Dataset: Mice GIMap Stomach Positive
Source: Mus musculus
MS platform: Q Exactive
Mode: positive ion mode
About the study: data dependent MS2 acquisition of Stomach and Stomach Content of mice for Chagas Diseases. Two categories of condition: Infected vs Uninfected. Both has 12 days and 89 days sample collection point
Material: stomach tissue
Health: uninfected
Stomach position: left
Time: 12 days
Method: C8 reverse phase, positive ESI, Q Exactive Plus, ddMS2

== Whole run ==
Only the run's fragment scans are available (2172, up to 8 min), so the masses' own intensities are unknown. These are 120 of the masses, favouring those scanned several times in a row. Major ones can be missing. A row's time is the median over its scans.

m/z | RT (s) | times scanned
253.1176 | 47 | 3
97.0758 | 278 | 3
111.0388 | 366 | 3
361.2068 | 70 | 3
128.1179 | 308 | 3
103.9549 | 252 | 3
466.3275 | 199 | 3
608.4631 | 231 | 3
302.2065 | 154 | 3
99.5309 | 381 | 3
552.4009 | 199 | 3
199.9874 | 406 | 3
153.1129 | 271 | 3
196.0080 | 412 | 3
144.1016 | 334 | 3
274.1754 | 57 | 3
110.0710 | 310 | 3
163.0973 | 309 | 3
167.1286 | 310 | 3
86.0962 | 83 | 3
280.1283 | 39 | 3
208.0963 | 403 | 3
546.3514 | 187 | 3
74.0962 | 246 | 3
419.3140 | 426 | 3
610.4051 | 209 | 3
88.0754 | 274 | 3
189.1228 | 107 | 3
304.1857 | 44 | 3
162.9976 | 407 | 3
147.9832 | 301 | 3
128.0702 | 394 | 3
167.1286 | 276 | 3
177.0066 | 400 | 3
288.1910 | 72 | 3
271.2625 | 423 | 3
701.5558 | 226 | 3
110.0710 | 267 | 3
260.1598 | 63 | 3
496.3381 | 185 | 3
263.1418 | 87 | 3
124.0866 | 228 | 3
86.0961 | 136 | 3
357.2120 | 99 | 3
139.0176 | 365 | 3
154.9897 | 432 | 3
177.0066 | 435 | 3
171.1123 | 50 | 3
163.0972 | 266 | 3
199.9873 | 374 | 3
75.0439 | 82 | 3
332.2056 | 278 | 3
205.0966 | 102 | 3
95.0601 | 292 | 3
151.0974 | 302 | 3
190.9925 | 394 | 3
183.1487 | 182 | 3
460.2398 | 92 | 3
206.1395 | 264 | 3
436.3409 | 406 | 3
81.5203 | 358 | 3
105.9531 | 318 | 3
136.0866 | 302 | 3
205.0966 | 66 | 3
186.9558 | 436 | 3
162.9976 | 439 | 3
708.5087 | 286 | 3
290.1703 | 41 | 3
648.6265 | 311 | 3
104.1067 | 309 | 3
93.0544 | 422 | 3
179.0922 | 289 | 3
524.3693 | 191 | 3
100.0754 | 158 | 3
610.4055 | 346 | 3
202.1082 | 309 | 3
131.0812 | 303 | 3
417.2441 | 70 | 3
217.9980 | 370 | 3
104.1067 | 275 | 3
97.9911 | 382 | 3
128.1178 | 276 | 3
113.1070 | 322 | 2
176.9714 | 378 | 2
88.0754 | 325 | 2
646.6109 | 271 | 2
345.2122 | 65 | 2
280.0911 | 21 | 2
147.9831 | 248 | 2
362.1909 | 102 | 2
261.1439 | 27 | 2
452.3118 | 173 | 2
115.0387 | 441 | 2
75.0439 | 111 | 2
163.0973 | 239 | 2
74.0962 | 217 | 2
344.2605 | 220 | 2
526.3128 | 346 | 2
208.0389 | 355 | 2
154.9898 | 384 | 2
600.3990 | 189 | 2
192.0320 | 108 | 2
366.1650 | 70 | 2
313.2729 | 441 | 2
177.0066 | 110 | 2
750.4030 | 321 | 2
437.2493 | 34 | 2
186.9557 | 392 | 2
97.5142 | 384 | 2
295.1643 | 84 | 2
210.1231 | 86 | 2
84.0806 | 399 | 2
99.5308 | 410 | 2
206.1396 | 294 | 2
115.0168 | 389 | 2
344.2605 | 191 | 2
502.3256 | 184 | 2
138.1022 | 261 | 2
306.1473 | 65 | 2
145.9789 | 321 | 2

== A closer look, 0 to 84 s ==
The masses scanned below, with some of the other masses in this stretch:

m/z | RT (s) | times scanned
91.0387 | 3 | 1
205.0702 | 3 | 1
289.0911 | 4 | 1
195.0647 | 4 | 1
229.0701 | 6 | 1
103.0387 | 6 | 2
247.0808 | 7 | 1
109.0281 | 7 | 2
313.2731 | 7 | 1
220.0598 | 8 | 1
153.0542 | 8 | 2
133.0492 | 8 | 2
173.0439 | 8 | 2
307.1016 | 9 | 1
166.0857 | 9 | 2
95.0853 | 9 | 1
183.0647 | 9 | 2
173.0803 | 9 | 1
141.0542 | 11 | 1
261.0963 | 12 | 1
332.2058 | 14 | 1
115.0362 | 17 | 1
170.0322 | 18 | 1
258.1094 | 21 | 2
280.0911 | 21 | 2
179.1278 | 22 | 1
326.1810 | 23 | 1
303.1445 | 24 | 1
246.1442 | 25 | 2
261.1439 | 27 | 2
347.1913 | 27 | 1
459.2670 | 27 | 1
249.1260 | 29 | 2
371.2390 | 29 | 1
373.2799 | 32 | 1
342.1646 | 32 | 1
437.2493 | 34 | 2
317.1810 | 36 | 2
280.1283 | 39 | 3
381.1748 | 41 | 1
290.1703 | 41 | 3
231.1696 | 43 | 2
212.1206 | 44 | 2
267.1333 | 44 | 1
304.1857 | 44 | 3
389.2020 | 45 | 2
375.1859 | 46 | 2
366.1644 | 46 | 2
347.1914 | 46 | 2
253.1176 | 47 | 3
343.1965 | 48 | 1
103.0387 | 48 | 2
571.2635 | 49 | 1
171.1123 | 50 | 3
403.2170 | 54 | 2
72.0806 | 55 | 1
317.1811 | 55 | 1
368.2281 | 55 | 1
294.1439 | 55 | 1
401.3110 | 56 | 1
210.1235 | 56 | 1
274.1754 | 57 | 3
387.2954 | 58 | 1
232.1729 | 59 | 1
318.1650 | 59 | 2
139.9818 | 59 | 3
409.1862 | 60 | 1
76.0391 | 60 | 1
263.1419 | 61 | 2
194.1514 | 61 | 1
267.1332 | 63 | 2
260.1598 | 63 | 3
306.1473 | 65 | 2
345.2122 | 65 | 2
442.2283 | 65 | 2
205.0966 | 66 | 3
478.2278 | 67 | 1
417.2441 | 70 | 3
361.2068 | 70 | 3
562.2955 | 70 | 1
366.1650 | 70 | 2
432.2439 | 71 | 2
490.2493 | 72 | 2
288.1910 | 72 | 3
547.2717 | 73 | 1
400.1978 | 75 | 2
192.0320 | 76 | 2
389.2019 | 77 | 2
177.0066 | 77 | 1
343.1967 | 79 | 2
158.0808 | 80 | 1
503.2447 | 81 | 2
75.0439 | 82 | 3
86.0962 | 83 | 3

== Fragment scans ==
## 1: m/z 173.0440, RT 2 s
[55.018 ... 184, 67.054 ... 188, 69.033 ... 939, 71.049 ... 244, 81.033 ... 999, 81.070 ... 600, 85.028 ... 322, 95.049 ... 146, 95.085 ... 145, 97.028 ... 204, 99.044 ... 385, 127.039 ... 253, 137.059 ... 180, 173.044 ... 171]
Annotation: Ion formula C7H9O5+; adduct and structure open.
Peak assignments: m/z 173.044 precursor; m/z 127.039 C6H7O3+ (CH2O2 lost); m/z 99.044 C5H7O2+ (C2H2O3 lost); m/z 97.028 C5H5O2+ (C2H4O3 lost); m/z 95.049 C6H7O+ (CH2O4 lost); m/z 85.028 C4H5O2+ (C3H4O3 lost); m/z 81.033 C5H5O+ (C2H4O4 lost); m/z 71.049 C4H7O+ (C3H2O4 lost); m/z 69.033 C4H5O+ (C3H4O4 lost); m/z 67.054 C5H7+ (C2H2O5 lost); m/z 55.018 C3H3O+ (C4H6O4 lost)

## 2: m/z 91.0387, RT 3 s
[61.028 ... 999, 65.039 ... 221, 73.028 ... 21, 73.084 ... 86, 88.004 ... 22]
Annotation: C3H7O3+; most likely C3H6O3 as [M+H]+. No structure assigned.
Ranked candidates for C3H6O3 [M+H]+: 3-hydroxypropionic acid, O=C(O)CCO, p=0.16; Dihydroxyacetone, O=C(CO)CO, p=0.04; none of these, p=0.80
Peak assignments: m/z 61.028 C2H5O2+ (CH2O lost)

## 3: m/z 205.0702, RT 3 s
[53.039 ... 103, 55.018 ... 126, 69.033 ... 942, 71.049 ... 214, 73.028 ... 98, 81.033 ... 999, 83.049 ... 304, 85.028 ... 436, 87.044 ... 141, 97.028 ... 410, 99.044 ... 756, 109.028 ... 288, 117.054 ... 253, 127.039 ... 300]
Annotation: Ion formula C8H13O6+; adduct and structure open.
Peak assignments: m/z 127.039 C6H7O3+ (C2H6O3 lost); m/z 117.054 C5H9O3+ (C3H4O3 lost); m/z 109.028 C6H5O2+; m/z 99.044 C5H7O2+ (C3H6O4 lost); m/z 97.028 C5H5O2+ (C3H8O4 lost); m/z 87.044 C4H7O2+ (C4H6O4 lost); m/z 85.028 C4H5O2+ (C4H8O4 lost); m/z 83.049 C5H7O+ (C3H6O5 lost); m/z 81.033 C5H5O+ (C3H8O5 lost); m/z 73.028 C3H5O2+ (C5H8O4 lost); m/z 71.049 C4H7O+ (C4H6O5 lost); m/z 69.033 C4H5O+ (C4H8O5 lost); m/z 55.018 C3H3O+ (C5H10O5 lost); m/z 53.039 C4H5+ (C4H8O6 lost)

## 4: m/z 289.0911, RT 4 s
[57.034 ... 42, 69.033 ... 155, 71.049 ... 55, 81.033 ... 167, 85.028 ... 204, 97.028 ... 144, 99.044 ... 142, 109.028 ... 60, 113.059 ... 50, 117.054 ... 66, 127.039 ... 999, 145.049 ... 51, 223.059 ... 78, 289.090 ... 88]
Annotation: Ion formula C12H17O8+; adduct and structure open.
Peak assignments: m/z 289.090 precursor; m/z 223.059 C11H11O5+; m/z 145.049 C6H9O4+ (C6H8O4 lost); m/z 127.039 C6H7O3+ (C6H10O5 lost); m/z 117.054 C5H9O3+ (C7H8O5 lost); m/z 113.059 C6H9O2+ (C6H8O6 lost); m/z 109.028 C6H5O2+ (C6H12O6 lost); m/z 99.044 C5H7O2+ (C7H10O6 lost); m/z 97.028 C5H5O2+ (C7H12O6 lost); m/z 85.028 C4H5O2+; m/z 81.033 C5H5O+; m/z 71.049 C4H7O+; m/z 69.033 C4H5O+; m/z 57.034 C3H5O+

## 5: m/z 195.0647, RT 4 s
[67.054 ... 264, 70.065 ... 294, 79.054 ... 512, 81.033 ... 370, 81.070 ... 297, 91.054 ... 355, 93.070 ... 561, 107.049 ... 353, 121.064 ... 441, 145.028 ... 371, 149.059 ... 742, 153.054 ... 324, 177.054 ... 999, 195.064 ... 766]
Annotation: Level 4: C10H11O4+.
Peak assignments: m/z 195.064 precursor; m/z 177.054 C10H9O3+ (H2O lost); m/z 153.054 C8H9O3+ (C2H2O lost); m/z 149.059 C9H9O2+ (CH2O2 lost); m/z 145.028 C9H5O2+; m/z 121.064 C8H9O+ (C2H2O3 lost); m/z 107.049 C7H7O+ (C3H4O3 lost); m/z 93.070 C7H9+ (C3H2O4 lost); m/z 91.054 C7H7+ (C3H4O4 lost); m/z 81.070 C6H9+ (C4H2O4 lost); m/z 81.033 C5H5O+ (C5H6O3 lost); m/z 79.054 C6H7+ (C4H4O4 lost); m/z 67.054 C5H7+ (C5H4O4 lost)

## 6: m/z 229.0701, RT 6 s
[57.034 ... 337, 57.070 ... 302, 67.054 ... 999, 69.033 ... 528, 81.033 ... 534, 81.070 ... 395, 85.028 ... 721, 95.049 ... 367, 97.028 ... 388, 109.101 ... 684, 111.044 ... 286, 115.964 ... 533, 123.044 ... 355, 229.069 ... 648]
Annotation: Level 4: C10H13O6+.
Peak assignments: m/z 229.069 precursor; m/z 123.044 C7H7O2+ (C3H6O4 lost); m/z 111.044 C6H7O2+ (C4H6O4 lost); m/z 97.028 C5H5O2+ (C5H8O4 lost); m/z 95.049 C6H7O+ (C4H6O5 lost); m/z 85.028 C4H5O2+ (C6H8O4 lost); m/z 81.070 C6H9+ (C4H4O6 lost); m/z 81.033 C5H5O+ (C5H8O5 lost); m/z 69.033 C4H5O+ (C6H8O5 lost); m/z 67.054 C5H7+ (C5H6O6 lost); m/z 57.070 C4H9+ (C6H4O6 lost); m/z 57.034 C3H5O+ (C7H8O5 lost)

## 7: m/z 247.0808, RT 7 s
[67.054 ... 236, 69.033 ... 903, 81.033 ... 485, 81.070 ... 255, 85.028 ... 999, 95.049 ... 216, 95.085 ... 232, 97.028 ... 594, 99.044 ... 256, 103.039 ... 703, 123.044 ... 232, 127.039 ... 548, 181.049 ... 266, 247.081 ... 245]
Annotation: Formula only (level 4): C10H14O7, [M+H]+.
Peak assignments: m/z 247.081 precursor; m/z 181.049 C9H9O4+; m/z 127.039 C6H7O3+ (C4H8O4 lost); m/z 123.044 C7H7O2+ (C3H8O5 lost); m/z 103.039 C4H7O3+ (C6H8O4 lost); m/z 99.044 C5H7O2+ (C5H8O5 lost); m/z 97.028 C5H5O2+ (C5H10O5 lost); m/z 95.085 C7H11+ (C3H4O7 lost); m/z 95.049 C6H7O+ (C4H8O6 lost); m/z 85.028 C4H5O2+ (C6H10O5 lost); m/z 81.070 C6H9+ (C4H6O7 lost); m/z 81.033 C5H5O+ (C5H10O6 lost); m/z 69.033 C4H5O+ (C6H10O6 lost); m/z 67.054 C5H7+ (C5H8O7 lost)

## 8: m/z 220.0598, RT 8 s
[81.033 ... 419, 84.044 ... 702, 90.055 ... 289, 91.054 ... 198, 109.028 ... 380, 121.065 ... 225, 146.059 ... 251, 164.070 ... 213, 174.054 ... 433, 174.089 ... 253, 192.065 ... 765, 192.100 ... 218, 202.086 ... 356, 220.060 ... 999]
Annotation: Ion formula C11H10NO4+; adduct and structure open.
Peak assignments: m/z 220.060 precursor; m/z 192.065 C10H10NO3+ (CO lost); m/z 174.054 C10H8NO2+ (CH2O2 lost); m/z 164.070 C9H10NO2+ (C2O2 lost); m/z 146.059 C9H8NO+ (C2H2O3 lost); m/z 121.065 C8H9O+ (C3HNO3 lost); m/z 109.028 C6H5O2+ (C5H5NO2 lost); m/z 91.054 C7H7+ (C4H3NO4 lost); m/z 84.044 C4H6NO+ (C7H4O3 lost); m/z 81.033 C5H5O+ (C6H5NO3 lost)

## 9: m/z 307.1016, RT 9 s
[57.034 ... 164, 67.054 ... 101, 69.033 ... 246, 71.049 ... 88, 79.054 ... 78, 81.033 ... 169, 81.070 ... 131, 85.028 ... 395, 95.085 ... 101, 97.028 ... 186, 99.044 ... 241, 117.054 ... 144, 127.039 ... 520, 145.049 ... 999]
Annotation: Ion formula C12H19O9+; adduct and structure open.
Peak assignments: m/z 145.049 C6H9O4+ (C6H10O5 lost); m/z 127.039 C6H7O3+ (C6H12O6 lost); m/z 117.054 C5H9O3+ (C7H10O6 lost); m/z 99.044 C5H7O2+; m/z 97.028 C5H5O2+; m/z 95.085 C7H11+; m/z 85.028 C4H5O2+; m/z 81.070 C6H9+; m/z 81.033 C5H5O+; m/z 79.054 C6H7+; m/z 71.049 C4H7O+; m/z 69.033 C4H5O+; m/z 67.054 C5H7+; m/z 57.034 C3H5O+

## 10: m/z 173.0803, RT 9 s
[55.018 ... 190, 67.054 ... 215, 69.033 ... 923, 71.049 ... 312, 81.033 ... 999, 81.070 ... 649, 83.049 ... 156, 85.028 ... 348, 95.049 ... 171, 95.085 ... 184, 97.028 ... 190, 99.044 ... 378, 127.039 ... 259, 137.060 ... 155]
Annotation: Ion formula C8H13O4+; adduct and structure open.
Peak assignments: m/z 137.060 C8H9O2+ (2 H2O lost); m/z 127.039 C6H7O3+ (C2H6O lost); m/z 99.044 C5H7O2+ (C3H6O2 lost); m/z 97.028 C5H5O2+ (C3H8O2 lost); m/z 95.085 C7H11+ (CH2O4 lost); m/z 95.049 C6H7O+ (C2H6O3 lost); m/z 85.028 C4H5O2+ (C4H8O2 lost); m/z 83.049 C5H7O+ (C3H6O3 lost); m/z 81.070 C6H9+ (C2H4O4 lost); m/z 81.033 C5H5O+ (C3H8O3 lost); m/z 71.049 C4H7O+ (C4H6O3 lost); m/z 69.033 C4H5O+ (C4H8O3 lost); m/z 67.054 C5H7+ (C3H6O4 lost); m/z 55.018 C3H3O+ (C5H10O3 lost)

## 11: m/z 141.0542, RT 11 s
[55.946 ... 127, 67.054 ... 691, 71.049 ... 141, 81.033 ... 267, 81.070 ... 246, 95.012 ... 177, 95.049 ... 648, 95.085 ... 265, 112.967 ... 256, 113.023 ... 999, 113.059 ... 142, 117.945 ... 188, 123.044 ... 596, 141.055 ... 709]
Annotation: Formula only (level 4): ion C7H9O3+; adduct uncertain.
Peak assignments: m/z 141.055 precursor; m/z 123.044 C7H7O2+ (H2O lost); m/z 113.059 C6H9O2+ (CO lost); m/z 113.023 C5H5O3+ (C2H4 lost); m/z 95.049 C6H7O+ (CH2O2 lost); m/z 95.012 C5H3O2+ (C2H6O lost); m/z 81.033 C5H5O+ (C2H4O2 lost); m/z 71.049 C4H7O+ (C3H2O2 lost); m/z 67.054 C5H7+ (C2H2O3 lost)

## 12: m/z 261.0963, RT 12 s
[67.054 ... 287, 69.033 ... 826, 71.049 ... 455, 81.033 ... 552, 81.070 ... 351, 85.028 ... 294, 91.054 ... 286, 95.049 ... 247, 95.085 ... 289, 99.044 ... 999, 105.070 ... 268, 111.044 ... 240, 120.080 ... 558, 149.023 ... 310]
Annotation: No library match. Formula: undetermined. Losses from the precursor: C6H10O5 to 99.044, C6H12O6 to 81.033. By mass alone: 120.080 C8H10N+, 111.044 C6H7O2+, 99.044 C5H7O2+, 95.085 C7H11+, 95.049 C6H7O+, 91.054 C7H7+, 85.028 C4H5O2+, 81.070 C6H9+, 81.033 C5H5O+, 71.049 C4H7O+, 69.033 C4H5O+, 67.054 C5H7+. Possible markers: 120.080 (phenylalanine immonium), 91.054 (benzyl or tropylium).

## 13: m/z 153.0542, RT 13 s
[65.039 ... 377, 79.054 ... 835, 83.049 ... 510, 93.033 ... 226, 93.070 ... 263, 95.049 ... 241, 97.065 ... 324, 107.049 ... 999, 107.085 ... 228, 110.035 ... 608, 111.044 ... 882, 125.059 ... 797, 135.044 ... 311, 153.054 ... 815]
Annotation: Ion formula C8H9O3+; adduct and structure open.
Peak assignments: m/z 153.054 precursor; m/z 135.044 C8H7O2+ (H2O lost); m/z 125.059 C7H9O2+ (CO lost); m/z 111.044 C6H7O2+ (C2H2O lost); m/z 107.049 C7H7O+ (CH2O2 lost); m/z 97.065 C6H9O+ (C2O2 lost); m/z 95.049 C6H7O+ (C2H2O2 lost); m/z 93.033 C6H5O+ (C2H4O2 lost); m/z 83.049 C5H7O+ (C3H2O2 lost); m/z 79.054 C6H7+ (C2H2O3 lost); m/z 65.039 C5H5+ (C3H4O3 lost)

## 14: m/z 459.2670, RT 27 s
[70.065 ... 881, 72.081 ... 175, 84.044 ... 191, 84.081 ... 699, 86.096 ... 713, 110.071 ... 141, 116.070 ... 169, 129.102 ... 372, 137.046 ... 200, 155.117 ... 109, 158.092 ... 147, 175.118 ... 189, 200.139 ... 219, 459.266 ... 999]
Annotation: C18H35N8O6+; most likely C18H34N8O6 as [M+H]+. No structure assigned. A better scan would help confirm this.
Ranked candidates for C18H34N8O6 [M+H]+: CC(C)CC(NC(=O)C(N)CC(N)=O)C(=O)NCC(=O)NC(CCCNC(=N)N)C(=O)O (in silico), p=0.10; none of these, p=0.90
Peak assignments: m/z 459.266 precursor; m/z 200.139 C9H18N3O2+; m/z 175.118 C6H15N4O2+; m/z 158.092 C6H12N3O2+; m/z 155.117 C8H15N2O+; m/z 137.046 C5H5N4O+; m/z 129.102 C6H13N2O+; m/z 116.070 C5H10NO2+; m/z 110.071 C5H8N3+; m/z 86.096 C5H12N+; m/z 84.081 C5H10N+; m/z 84.044 C4H6NO+; m/z 72.081 C4H10N+; m/z 70.065 C4H8N+

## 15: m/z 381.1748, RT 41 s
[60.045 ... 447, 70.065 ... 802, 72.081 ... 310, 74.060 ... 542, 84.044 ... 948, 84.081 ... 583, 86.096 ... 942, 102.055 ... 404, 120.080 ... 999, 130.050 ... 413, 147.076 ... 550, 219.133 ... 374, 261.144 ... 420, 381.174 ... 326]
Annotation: C17H25N4O6+; most likely C17H24N4O6 as [M+H]+. No structure assigned.
Ranked candidates for C17H24N4O6 [M+H]+: Gln-Phe-Ser, NC(=O)CCC(N)C(=O)NC(Cc1ccccc1)C(=O)NC(CO)C(=O)O, p=0.09; CC(NC(=O)CN)C(=O)NC(Cc1ccccc1)C(=O)NC(CO)C(=O)O (in silico), p=0.04; none of these, p=0.87
Peak assignments: m/z 381.174 precursor; m/z 261.144 C11H21N2O5+ (C6H4N2O lost); m/z 219.133 C9H19N2O4+ (C8H6N2O2 lost); m/z 147.076 C5H11N2O3+; m/z 130.050 C5H8NO3+; m/z 120.080 C8H10N+; m/z 102.055 C4H8NO2+; m/z 86.096 C5H12N+; m/z 84.081 C5H10N+; m/z 84.044 C4H6NO+; m/z 74.060 C3H8NO+; m/z 72.081 C4H10N+; m/z 70.065 C4H8N+; m/z 60.045 C2H6NO+

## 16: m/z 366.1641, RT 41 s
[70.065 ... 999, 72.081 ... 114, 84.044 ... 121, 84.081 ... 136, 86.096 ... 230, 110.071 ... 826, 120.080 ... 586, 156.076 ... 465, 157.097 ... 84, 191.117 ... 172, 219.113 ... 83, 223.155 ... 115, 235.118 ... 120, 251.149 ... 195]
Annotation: C17H24N3O6+; most likely C17H23N3O6 as [M+H]+. No structure assigned.
Ranked candidates for C17H23N3O6 [M+H]+: Ala-Phe-Glu, CC(N)C(=O)NC(Cc1ccccc1)C(=O)NC(CCC(=O)O)C(=O)O, p=0.08; Ala-Glu-Phe, CC(N)C(=O)NC(CCC(=O)O)C(=O)NC(Cc1ccccc1)C(=O)O, p=0.06; none of these, p=0.86
Peak assignments: m/z 219.113 C12H15N2O2+ (C5H9NO4 lost); m/z 191.117 C11H15N2O+ (C6H9NO5 lost); m/z 157.097 C7H13N2O2+; m/z 156.076 C6H10N3O2+; m/z 120.080 C8H10N+; m/z 110.071 C5H8N3+; m/z 86.096 C5H12N+; m/z 84.081 C5H10N+; m/z 84.044 C4H6NO+; m/z 72.081 C4H10N+; m/z 70.065 C4H8N+

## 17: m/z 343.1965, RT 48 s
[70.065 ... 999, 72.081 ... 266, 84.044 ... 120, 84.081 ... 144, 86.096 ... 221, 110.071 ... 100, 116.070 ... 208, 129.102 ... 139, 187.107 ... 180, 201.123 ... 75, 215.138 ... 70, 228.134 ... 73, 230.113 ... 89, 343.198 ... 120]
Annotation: [M+H]+ of C15H26N4O5; a weak lead is Leu-Asn-Pro, CC(C)CC(N)C(=O)NC(CC(N)=O)C(=O)N1CCCC1C(=O)O or something close to it.
Ranked candidates for C15H26N4O5 [M+H]+: Leu-Asn-Pro, CC(C)CC(N)C(=O)NC(CC(N)=O)C(=O)N1CCCC1C(=O)O, p=0.06; Gln-Val-Pro, CC(C)C(NC(=O)C(N)CCC(N)=O)C(=O)N1CCCC1C(=O)O, p=0.04; Asn-Ile-Pro, CCC(C)C(NC(=O)C(N)CC(N)=O)C(=O)N1CCCC1C(=O)O, p=0.04; none of these, p=0.86
Peak assignments: m/z 343.198 precursor; m/z 230.113 C9H16N3O4+ (C6H11NO lost); m/z 228.134 C10H18N3O3+ (C5H9NO2 lost); m/z 215.138 C10H19N2O3+ (C5H8N2O2 lost); m/z 201.123 C9H17N2O3+ (C6H10N2O2 lost); m/z 187.107 C8H15N2O3+ (C7H12N2O2 lost); m/z 129.102 C6H13N2O+; m/z 116.070 C5H10NO2+; m/z 110.071 C5H8N3+; m/z 86.096 C5H12N+; m/z 84.081 C5H10N+; m/z 84.044 C4H6NO+; m/z 72.081 C4H10N+; m/z 70.065 C4H8N+

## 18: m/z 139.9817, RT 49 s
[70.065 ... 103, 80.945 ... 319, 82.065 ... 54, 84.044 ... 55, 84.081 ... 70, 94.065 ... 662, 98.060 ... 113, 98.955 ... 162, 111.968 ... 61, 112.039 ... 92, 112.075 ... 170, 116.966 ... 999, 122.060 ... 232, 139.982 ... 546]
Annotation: Likely inorganic or metal-containing ion.

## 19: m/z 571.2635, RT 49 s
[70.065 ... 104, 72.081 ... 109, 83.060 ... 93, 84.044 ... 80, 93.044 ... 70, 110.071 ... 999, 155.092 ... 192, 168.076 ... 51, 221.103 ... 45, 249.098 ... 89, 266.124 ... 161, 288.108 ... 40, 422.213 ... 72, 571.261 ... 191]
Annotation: [M+H]+ of C23H38N8O7S; a weak lead is CSCCC(NC(=O)C(NC(=O)CNC(=O)C(CCC(N)=O)NC(=O)C(N)Cc1cnc[nH]1)C(C)C)C(=O)O or something close to it. Class: Polypeptides.
Peak assignments: m/z 571.261 precursor; m/z 422.213 C18H28N7O5+ (C5H11NO2S lost); m/z 266.124 C11H16N5O3+; m/z 249.098 C11H13N4O3+; m/z 221.103 C10H13N4O2+; m/z 168.076 C7H10N3O2+; m/z 155.092 C6H11N4O+; m/z 110.071 C5H8N3+; m/z 93.044 C5H5N2+; m/z 84.044 C4H6NO+; m/z 83.060 C4H7N2+; m/z 72.081 C4H10N+; m/z 70.065 C4H8N+

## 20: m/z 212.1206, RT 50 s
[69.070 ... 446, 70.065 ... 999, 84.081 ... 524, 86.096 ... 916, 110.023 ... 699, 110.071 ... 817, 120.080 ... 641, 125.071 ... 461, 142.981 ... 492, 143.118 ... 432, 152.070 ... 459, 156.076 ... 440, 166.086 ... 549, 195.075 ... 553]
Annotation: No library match. Formula: undetermined. By mass alone: 120.080 C8H10N+, 110.071 C5H8N3+, 86.096 C5H12N+, 84.081 C5H10N+, 70.065 C4H8N+, 69.070 C5H9+. Possible markers: 120.080 (phenylalanine immonium), 110.071 (histidine immonium), 86.096 (leucine or isoleucine immonium).

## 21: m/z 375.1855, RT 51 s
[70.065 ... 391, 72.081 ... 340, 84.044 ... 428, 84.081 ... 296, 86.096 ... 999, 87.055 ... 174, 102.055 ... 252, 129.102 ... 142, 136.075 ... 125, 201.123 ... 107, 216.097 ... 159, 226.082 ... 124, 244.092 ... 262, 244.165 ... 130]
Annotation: C15H27N4O7+; most likely C15H26N4O7 as [M+H]+. No structure assigned.
Ranked candidates for C15H26N4O7 [M+H]+: Gln-Asp-Ile, CCC(C)C(NC(=O)C(CC(=O)O)NC(=O)C(N)CCC(N)=O)C(=O)O, p=0.07; Asn-Glu-Ile, CCC(C)C(NC(=O)C(CCC(=O)O)NC(=O)C(N)CC(N)=O)C(=O)O, p=0.03; none of these, p=0.90
Peak assignments: m/z 244.165 C11H22N3O3+ (C4H5NO4 lost); m/z 244.092 C9H14N3O5+ (C6H13NO2 lost); m/z 226.082 C9H12N3O4+ (C6H15NO3 lost); m/z 216.097 C8H14N3O4+ (C7H13NO3 lost); m/z 201.123 C9H17N2O3+ (C6H10N2O4 lost); m/z 136.075 C8H10NO+; m/z 129.102 C6H13N2O+; m/z 102.055 C4H8NO2+; m/z 87.055 C3H7N2O+; m/z 86.096 C5H12N+; m/z 84.081 C5H10N+; m/z 84.044 C4H6NO+; m/z 72.081 C4H10N+; m/z 70.065 C4H8N+

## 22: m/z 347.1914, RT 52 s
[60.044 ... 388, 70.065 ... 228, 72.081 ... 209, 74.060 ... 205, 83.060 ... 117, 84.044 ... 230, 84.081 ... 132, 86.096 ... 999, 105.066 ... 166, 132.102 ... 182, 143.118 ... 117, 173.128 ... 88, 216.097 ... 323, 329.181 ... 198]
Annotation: [M+H]+ of C14H26N4O6; a weak lead is Ser-Gln-Ile, CCC(C)C(NC(=O)C(CCC(N)=O)NC(=O)C(N)CO)C(=O)O or something close to it. Class: Carboxylic acids and derivatives.
Ranked candidates for C14H26N4O6 [M+H]+: Ser-Gln-Ile, CCC(C)C(NC(=O)C(CCC(N)=O)NC(=O)C(N)CO)C(=O)O, p=0.13; Ser-Gln-Leu, CC(C)CC(NC(=O)C(CCC(N)=O)NC(=O)C(N)CO)C(=O)O, p=0.10; none of these, p=0.77
Peak assignments: m/z 329.181 C14H25N4O5+ (H2O lost); m/z 216.097 C8H14N3O4+ (C6H13NO2 lost); m/z 173.128 C8H17N2O2+ (C6H10N2O4 lost); m/z 143.118 C7H15N2O+; m/z 132.102 C6H14NO2+; m/z 105.066 C3H9N2O2+; m/z 86.096 C5H12N+; m/z 84.081 C5H10N+; m/z 84.044 C4H6NO+; m/z 83.060 C4H7N2+; m/z 74.060 C3H8NO+; m/z 72.081 C4H10N+; m/z 70.065 C4H8N+; m/z 60.044 C2H6NO+

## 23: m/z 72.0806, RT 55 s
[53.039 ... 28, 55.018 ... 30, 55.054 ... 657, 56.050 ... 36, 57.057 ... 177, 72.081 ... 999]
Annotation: Ion formula C4H10N+; adduct and structure open. Possibly formed in the source.
Peak assignments: m/z 72.081 precursor; m/z 56.050 C3H6N+ (CH4 lost); m/z 55.054 C4H7+ (NH3 lost)

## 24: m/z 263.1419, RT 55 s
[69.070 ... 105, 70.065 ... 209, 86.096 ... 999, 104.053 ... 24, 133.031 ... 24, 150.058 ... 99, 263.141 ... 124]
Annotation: C11H23N2O3S+; most likely C11H22N2O3S as [M+H]+. No structure assigned.
Ranked candidates for C11H22N2O3S [M+H]+: Leu-met, CSCCC(NC(=O)C(N)CC(C)C)C(=O)O, p=0.17; H-Ile-Met-OH, CCC(C)C(N)C(=O)NC(CCSC)C(=O)O, p=0.07; none of these, p=0.76
Peak assignments: m/z 263.141 precursor; m/z 150.058 C5H12NO2S+ (C6H11NO lost); m/z 86.096 C5H12N+ (C6H11NO3S lost); m/z 70.065 C4H8N+ (C7H15NO3S lost); m/z 69.070 C5H9+ (C6H14N2O3S lost)

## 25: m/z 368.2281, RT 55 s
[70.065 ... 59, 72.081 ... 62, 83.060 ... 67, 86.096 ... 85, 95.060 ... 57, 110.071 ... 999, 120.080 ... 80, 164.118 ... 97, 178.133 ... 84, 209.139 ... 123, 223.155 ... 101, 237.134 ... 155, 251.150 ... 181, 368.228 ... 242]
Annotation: C17H30N5O4+; most likely C17H29N5O4 as [M+H]+. No structure assigned.
Ranked candidates for C17H29N5O4 [M+H]+: CC(C)CC(NC(=O)C(NC(=O)C(N)Cc1cnc[nH]1)C(C)C)C(=O)O, p=0.12; CCC(C)C(NC(=O)C(NC(=O)C(N)Cc1cnc[nH]1)C(C)C)C(=O)O, p=0.09; none of these, p=0.79
Peak assignments: m/z 368.228 precursor; m/z 251.150 C12H19N4O2+ (C5H11NO2 lost); m/z 237.134 C11H17N4O2+ (C6H13NO2 lost); m/z 223.155 C11H19N4O+ (C6H11NO3 lost); m/z 209.139 C10H17N4O+ (C7H13NO3 lost); m/z 178.133 C10H16N3+ (C7H14N2O4 lost); m/z 164.118 C9H14N3+; m/z 120.080 C8H10N+; m/z 110.071 C5H8N3+; m/z 95.060 C5H7N2+; m/z 86.096 C5H12N+; m/z 83.060 C4H7N2+; m/z 72.081 C4H10N+; m/z 70.065 C4H8N+

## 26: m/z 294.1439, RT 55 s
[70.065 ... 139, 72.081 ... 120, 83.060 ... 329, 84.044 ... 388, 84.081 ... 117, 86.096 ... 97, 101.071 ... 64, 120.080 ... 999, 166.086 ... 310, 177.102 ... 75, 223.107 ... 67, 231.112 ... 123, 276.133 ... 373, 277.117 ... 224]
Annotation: [M+H]+ of C14H19N3O4; a weak lead is Gln-Phe, NC(=O)CCC(N)C(=O)NC(Cc1ccccc1)C(=O)O or something close to it. Class: Carboxylic acids and derivatives.
Peak assignments: m/z 277.117 C14H17N2O4+ (NH3 lost); m/z 276.133 C14H18N3O3+ (H2O lost); m/z 231.112 C13H15N2O2+ (CH5NO2 lost); m/z 223.107 C11H15N2O3+ (C3H5NO lost); m/z 177.102 C10H13N2O+ (C4H7NO3 lost); m/z 166.086 C9H12NO2+ (C5H8N2O2 lost); m/z 120.080 C8H10N+ (C6H10N2O4 lost); m/z 101.071 C4H9N2O+ (C10H11NO3 lost); m/z 86.096 C5H12N+; m/z 84.081 C5H10N+; m/z 84.044 C4H6NO+; m/z 83.060 C4H7N2+; m/z 72.081 C4H10N+; m/z 70.065 C4H8N+

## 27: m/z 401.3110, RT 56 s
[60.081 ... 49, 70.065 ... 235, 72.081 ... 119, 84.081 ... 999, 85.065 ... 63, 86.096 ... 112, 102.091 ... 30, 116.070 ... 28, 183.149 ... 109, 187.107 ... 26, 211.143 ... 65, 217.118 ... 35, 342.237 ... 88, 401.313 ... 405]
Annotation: Tentative composition C20H41N4O4+.
Peak assignments: m/z 401.313 precursor; m/z 342.237 C17H32N3O4+ (C3H9N lost); m/z 211.143 C11H19N2O2+ (C9H22N2O2 lost); m/z 183.149 C10H19N2O+; m/z 86.096 C5H12N+; m/z 85.065 C5H9O+; m/z 84.081 C5H10N+; m/z 72.081 C4H10N+; m/z 70.065 C4H8N+; m/z 60.081 C3H10N+

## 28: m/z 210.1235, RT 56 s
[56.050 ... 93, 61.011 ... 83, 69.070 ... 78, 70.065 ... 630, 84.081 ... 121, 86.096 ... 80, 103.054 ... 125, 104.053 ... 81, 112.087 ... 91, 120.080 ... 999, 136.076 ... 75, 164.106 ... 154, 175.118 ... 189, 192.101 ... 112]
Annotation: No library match. Ranked ion formulas (unconfirmed): C10H16N3O2+ 0.11. By mass alone: 164.106 C10H14NO+, 136.076 C8H10NO+, 120.080 C8H10N+, 112.087 C5H10N3+, 103.054 C8H7+, 86.096 C5H12N+, 84.081 C5H10N+, 70.065 C4H8N+, 69.070 C5H9+, 56.050 C3H6N+. Possible markers: 120.080 (phenylalanine immonium), 70.065 (proline immonium).

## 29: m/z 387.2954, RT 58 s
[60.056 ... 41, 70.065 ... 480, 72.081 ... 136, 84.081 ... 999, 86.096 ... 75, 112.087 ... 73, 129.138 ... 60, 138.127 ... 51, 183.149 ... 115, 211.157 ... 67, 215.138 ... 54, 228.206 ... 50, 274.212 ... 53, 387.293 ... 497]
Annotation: C19H39N4O4+; most likely C19H38N4O4 as [M+H]+. No structure assigned.
Ranked candidates for C19H38N4O4 [M+H]+: CCC(C)C(NC(=O)C(NC(=O)C(N)CCCCN(C)C)C(C)C)C(=O)O (in silico), p=0.05; CC(C)CC(NC(=O)C(NC(=O)C(N)CCCCN(C)C)C(C)C)C(=O)O (in silico), p=0.05; none of these, p=0.90
Peak assignments: m/z 387.293 precursor; m/z 274.212 C13H28N3O3+ (C6H11NO lost); m/z 228.206 C12H26N3O+ (C7H13NO3 lost); m/z 215.138 C10H19N2O3+ (C9H20N2O lost); m/z 183.149 C10H19N2O+; m/z 138.127 C9H16N+; m/z 129.138 C7H17N2+; m/z 112.087 C5H10N3+; m/z 86.096 C5H12N+; m/z 84.081 C5H10N+; m/z 72.081 C4H10N+; m/z 70.065 C4H8N+

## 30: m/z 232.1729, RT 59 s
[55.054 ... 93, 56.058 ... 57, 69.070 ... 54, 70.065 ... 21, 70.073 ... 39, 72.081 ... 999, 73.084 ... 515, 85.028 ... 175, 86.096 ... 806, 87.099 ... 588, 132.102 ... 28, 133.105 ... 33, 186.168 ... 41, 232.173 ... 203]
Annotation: [M+H]+ of C11H22N2O3; a weak lead is ValylIsoleucine, CCC(C)C(NC(=O)C(N)C(C)C)C(=O)O or something close to it. Class: Carboxylic acids and derivatives. What was isolated is the M+1 isotope of that ion.

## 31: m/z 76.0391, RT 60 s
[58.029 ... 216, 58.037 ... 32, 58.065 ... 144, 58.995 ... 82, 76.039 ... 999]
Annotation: [M+H]+ of C2H5NO2; best candidate, uncertain: Glycine, NCC(=O)O.

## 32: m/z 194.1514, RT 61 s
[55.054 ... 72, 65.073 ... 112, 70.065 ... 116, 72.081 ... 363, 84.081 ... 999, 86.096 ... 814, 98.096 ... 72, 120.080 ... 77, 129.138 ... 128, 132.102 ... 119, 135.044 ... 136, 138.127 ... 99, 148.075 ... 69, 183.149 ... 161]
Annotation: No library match. Formula: undetermined. By mass alone: 138.127 C9H16N+, 132.102 C6H14NO2+, 129.138 C7H17N2+, 120.080 C8H10N+, 98.096 C6H12N+, 86.096 C5H12N+, 84.081 C5H10N+, 72.081 C4H10N+, 70.065 C4H8N+, 55.054 C4H7+. Possible markers: 86.096 (leucine or isoleucine immonium), 84.081 (lysine or pipecolate immonium).

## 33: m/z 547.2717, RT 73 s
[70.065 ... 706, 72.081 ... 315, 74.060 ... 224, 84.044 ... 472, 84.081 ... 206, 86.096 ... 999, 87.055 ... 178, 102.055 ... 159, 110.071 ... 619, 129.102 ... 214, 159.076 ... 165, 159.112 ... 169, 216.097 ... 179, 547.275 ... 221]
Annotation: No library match. Ranked ion formulas (unconfirmed): C20H44N4O11P+ 0.32; C25H40N4NaO8+ 0.23. By mass alone: 159.112 C7H15N2O2+, 159.076 C6H11N2O3+, 129.102 C6H13N2O+, 110.071 C5H8N3+, 102.055 C4H8NO2+, 87.055 C3H7N2O+, 86.096 C5H12N+, 84.081 C5H10N+, 84.044 C4H6NO+, 74.060 C3H8NO+, 72.081 C4H10N+, 70.065 C4H8N+. Possible markers: 110.071 (histidine immonium), 86.096 (leucine or isoleucine immonium), 84.081 (lysine or pipecolate immonium).

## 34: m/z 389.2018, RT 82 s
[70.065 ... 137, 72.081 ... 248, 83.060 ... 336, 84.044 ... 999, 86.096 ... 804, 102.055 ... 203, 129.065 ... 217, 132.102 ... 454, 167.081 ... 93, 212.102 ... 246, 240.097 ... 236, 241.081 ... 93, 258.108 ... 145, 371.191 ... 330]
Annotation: [M+H]+ of C16H28N4O7; a weak lead is Gln-Glu-Leu, CC(C)CC(NC(=O)C(CCC(=O)O)NC(=O)C(N)CCC(N)=O)C(=O)O or something close to it. Class: Carboxylic acids and derivatives.
Ranked candidates for C16H28N4O7 [M+H]+: Gln-Glu-Leu, CC(C)CC(NC(=O)C(CCC(=O)O)NC(=O)C(N)CCC(N)=O)C(=O)O, p=0.34; Gln-Glu-Ile, CCC(C)C(NC(=O)C(CCC(=O)O)NC(=O)C(N)CCC(N)=O)C(=O)O, p=0.09; Glu-Gln-Leu, CC(C)CC(NC(=O)C(CCC(N)=O)NC(=O)C(N)CCC(=O)O)C(=O)O, p=0.08; none of these, p=0.49
Peak assignments: m/z 371.191 C16H27N4O6+ (H2O lost); m/z 258.108 C10H16N3O5+ (C6H13NO2 lost); m/z 241.081 C10H13N2O5+ (C6H16N2O2 lost); m/z 240.097 C10H14N3O4+ (C6H15NO3 lost); m/z 212.102 C9H14N3O3+ (C7H15NO4 lost); m/z 167.081 C8H11N2O2+; m/z 132.102 C6H14NO2+; m/z 129.065 C5H9N2O2+; m/z 102.055 C4H8NO2+; m/z 86.096 C5H12N+; m/z 84.044 C4H6NO+; m/z 83.060 C4H7N2+; m/z 72.081 C4H10N+; m/z 70.065 C4H8N+

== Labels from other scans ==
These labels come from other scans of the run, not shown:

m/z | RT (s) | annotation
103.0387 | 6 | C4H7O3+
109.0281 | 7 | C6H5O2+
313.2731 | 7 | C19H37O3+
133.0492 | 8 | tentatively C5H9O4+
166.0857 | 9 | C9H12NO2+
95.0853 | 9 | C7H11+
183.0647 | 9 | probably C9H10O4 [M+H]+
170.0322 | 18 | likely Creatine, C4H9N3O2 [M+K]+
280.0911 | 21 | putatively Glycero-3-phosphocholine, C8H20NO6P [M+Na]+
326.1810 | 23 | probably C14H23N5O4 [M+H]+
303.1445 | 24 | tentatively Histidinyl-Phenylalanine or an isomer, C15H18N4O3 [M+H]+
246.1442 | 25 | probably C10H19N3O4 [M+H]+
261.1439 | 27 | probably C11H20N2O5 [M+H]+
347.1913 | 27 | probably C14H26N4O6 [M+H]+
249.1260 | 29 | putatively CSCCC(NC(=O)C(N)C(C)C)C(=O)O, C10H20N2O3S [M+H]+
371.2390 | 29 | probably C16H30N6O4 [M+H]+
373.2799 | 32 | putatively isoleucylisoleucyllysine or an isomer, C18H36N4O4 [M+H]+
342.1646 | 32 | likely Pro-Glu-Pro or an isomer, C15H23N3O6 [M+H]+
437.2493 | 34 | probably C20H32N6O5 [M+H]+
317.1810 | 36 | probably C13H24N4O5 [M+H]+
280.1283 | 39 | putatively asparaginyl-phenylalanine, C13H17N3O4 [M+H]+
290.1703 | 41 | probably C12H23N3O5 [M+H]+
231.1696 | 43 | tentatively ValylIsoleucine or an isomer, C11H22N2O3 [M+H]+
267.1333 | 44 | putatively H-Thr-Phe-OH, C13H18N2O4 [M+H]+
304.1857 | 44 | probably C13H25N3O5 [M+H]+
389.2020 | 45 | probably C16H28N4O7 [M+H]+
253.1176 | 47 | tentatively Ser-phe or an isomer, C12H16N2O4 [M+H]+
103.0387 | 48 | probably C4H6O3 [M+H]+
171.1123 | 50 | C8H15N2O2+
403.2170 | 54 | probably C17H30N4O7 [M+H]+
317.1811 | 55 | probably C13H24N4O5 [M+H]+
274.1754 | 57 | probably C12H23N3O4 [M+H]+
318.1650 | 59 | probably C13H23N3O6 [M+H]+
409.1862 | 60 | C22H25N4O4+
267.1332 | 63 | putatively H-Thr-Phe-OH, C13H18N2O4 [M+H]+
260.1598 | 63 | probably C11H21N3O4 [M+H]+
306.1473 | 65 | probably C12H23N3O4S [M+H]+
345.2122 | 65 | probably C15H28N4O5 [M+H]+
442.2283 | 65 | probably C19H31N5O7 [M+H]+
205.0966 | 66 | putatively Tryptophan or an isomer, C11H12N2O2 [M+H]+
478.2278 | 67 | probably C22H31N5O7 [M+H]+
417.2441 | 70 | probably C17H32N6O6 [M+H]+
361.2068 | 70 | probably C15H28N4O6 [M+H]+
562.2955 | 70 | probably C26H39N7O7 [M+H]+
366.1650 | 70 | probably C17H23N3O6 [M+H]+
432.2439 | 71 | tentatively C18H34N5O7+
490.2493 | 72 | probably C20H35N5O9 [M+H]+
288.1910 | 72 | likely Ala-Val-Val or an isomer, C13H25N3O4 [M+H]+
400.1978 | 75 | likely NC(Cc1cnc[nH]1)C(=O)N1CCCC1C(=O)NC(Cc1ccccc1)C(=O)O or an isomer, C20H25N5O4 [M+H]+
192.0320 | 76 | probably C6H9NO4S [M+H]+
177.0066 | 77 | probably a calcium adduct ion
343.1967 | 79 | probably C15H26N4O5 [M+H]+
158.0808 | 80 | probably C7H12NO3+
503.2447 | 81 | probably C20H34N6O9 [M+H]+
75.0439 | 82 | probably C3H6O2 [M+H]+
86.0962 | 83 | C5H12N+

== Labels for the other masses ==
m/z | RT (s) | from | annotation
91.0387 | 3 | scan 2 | probably C3H6O3 [M+H]+
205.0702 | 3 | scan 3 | C8H13O6+
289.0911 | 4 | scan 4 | C12H17O8+
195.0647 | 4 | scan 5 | C10H11O4+
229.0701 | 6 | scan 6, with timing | probably [M+H-H2O]+ of the molecule that gives 247.0808 (C10H14O7)
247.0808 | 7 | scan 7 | probably C10H14O7 [M+H]+
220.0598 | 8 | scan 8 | C11H10NO4+
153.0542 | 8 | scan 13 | C8H9O3+
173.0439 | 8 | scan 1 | C7H9O5+
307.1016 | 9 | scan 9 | C12H19O9+
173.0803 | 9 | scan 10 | C8H13O4+
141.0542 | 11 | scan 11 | C7H9O3+
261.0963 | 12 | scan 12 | unknown
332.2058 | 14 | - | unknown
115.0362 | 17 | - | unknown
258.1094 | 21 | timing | probably [M+H]+ of the molecule that gives 280.0911 (putatively Glycero-3-phosphocholine)
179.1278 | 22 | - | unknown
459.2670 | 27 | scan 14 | probably C18H34N8O6 [M+H]+
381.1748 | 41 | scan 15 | probably C17H24N4O6 [M+H]+
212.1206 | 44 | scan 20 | unknown
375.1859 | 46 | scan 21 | probably C15H26N4O7 [M+H]+
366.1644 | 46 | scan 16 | probably C17H23N3O6 [M+H]+
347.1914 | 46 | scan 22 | tentatively Ser-Gln-Ile or an isomer, C14H26N4O6 [M+H]+
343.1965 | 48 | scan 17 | tentatively Leu-Asn-Pro or an isomer, C15H26N4O5 [M+H]+
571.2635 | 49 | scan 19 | tentatively CSCCC(NC(=O)C(NC(=O)CNC(=O)C(CCC(N)=O)NC(=O)C(N)Cc1cnc[nH]1)C(C)C)C(=O)O or an isomer, C23H38N8O7S [M+H]+
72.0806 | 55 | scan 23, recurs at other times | C4H10N+ (perhaps background, or a peak's tail)
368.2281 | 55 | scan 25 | probably C17H29N5O4 [M+H]+
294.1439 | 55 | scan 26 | tentatively Gln-Phe or an isomer, C14H19N3O4 [M+H]+
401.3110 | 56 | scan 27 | tentatively C20H41N4O4+
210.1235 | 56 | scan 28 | unknown
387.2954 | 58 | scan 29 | probably C19H38N4O4 [M+H]+
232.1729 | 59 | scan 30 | perhaps an isotope peak of C11H23N2O3+
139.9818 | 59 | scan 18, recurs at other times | probably an inorganic or metal-containing ion (perhaps background, or a peak's tail)
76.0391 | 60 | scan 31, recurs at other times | tentatively Glycine, C2H5NO2 [M+H]+ (perhaps background, or a peak's tail)
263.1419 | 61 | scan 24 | probably C11H22N2O3S [M+H]+
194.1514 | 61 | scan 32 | unknown
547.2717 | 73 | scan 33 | unknown
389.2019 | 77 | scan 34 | tentatively Gln-Glu-Leu or an isomer, C16H28N4O7 [M+H]+

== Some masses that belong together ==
- At 7 s, 2 masses probably come from one molecule, C10H14O7: 247.0808 [M+H]+ and 229.0701 [M+H-H2O]+.
- At 21 s, 2 masses probably come from one molecule, putatively Glycero-3-phosphocholine (C8H20NO6P): 280.0911 [M+Na]+ and 258.1094 [M+H]+.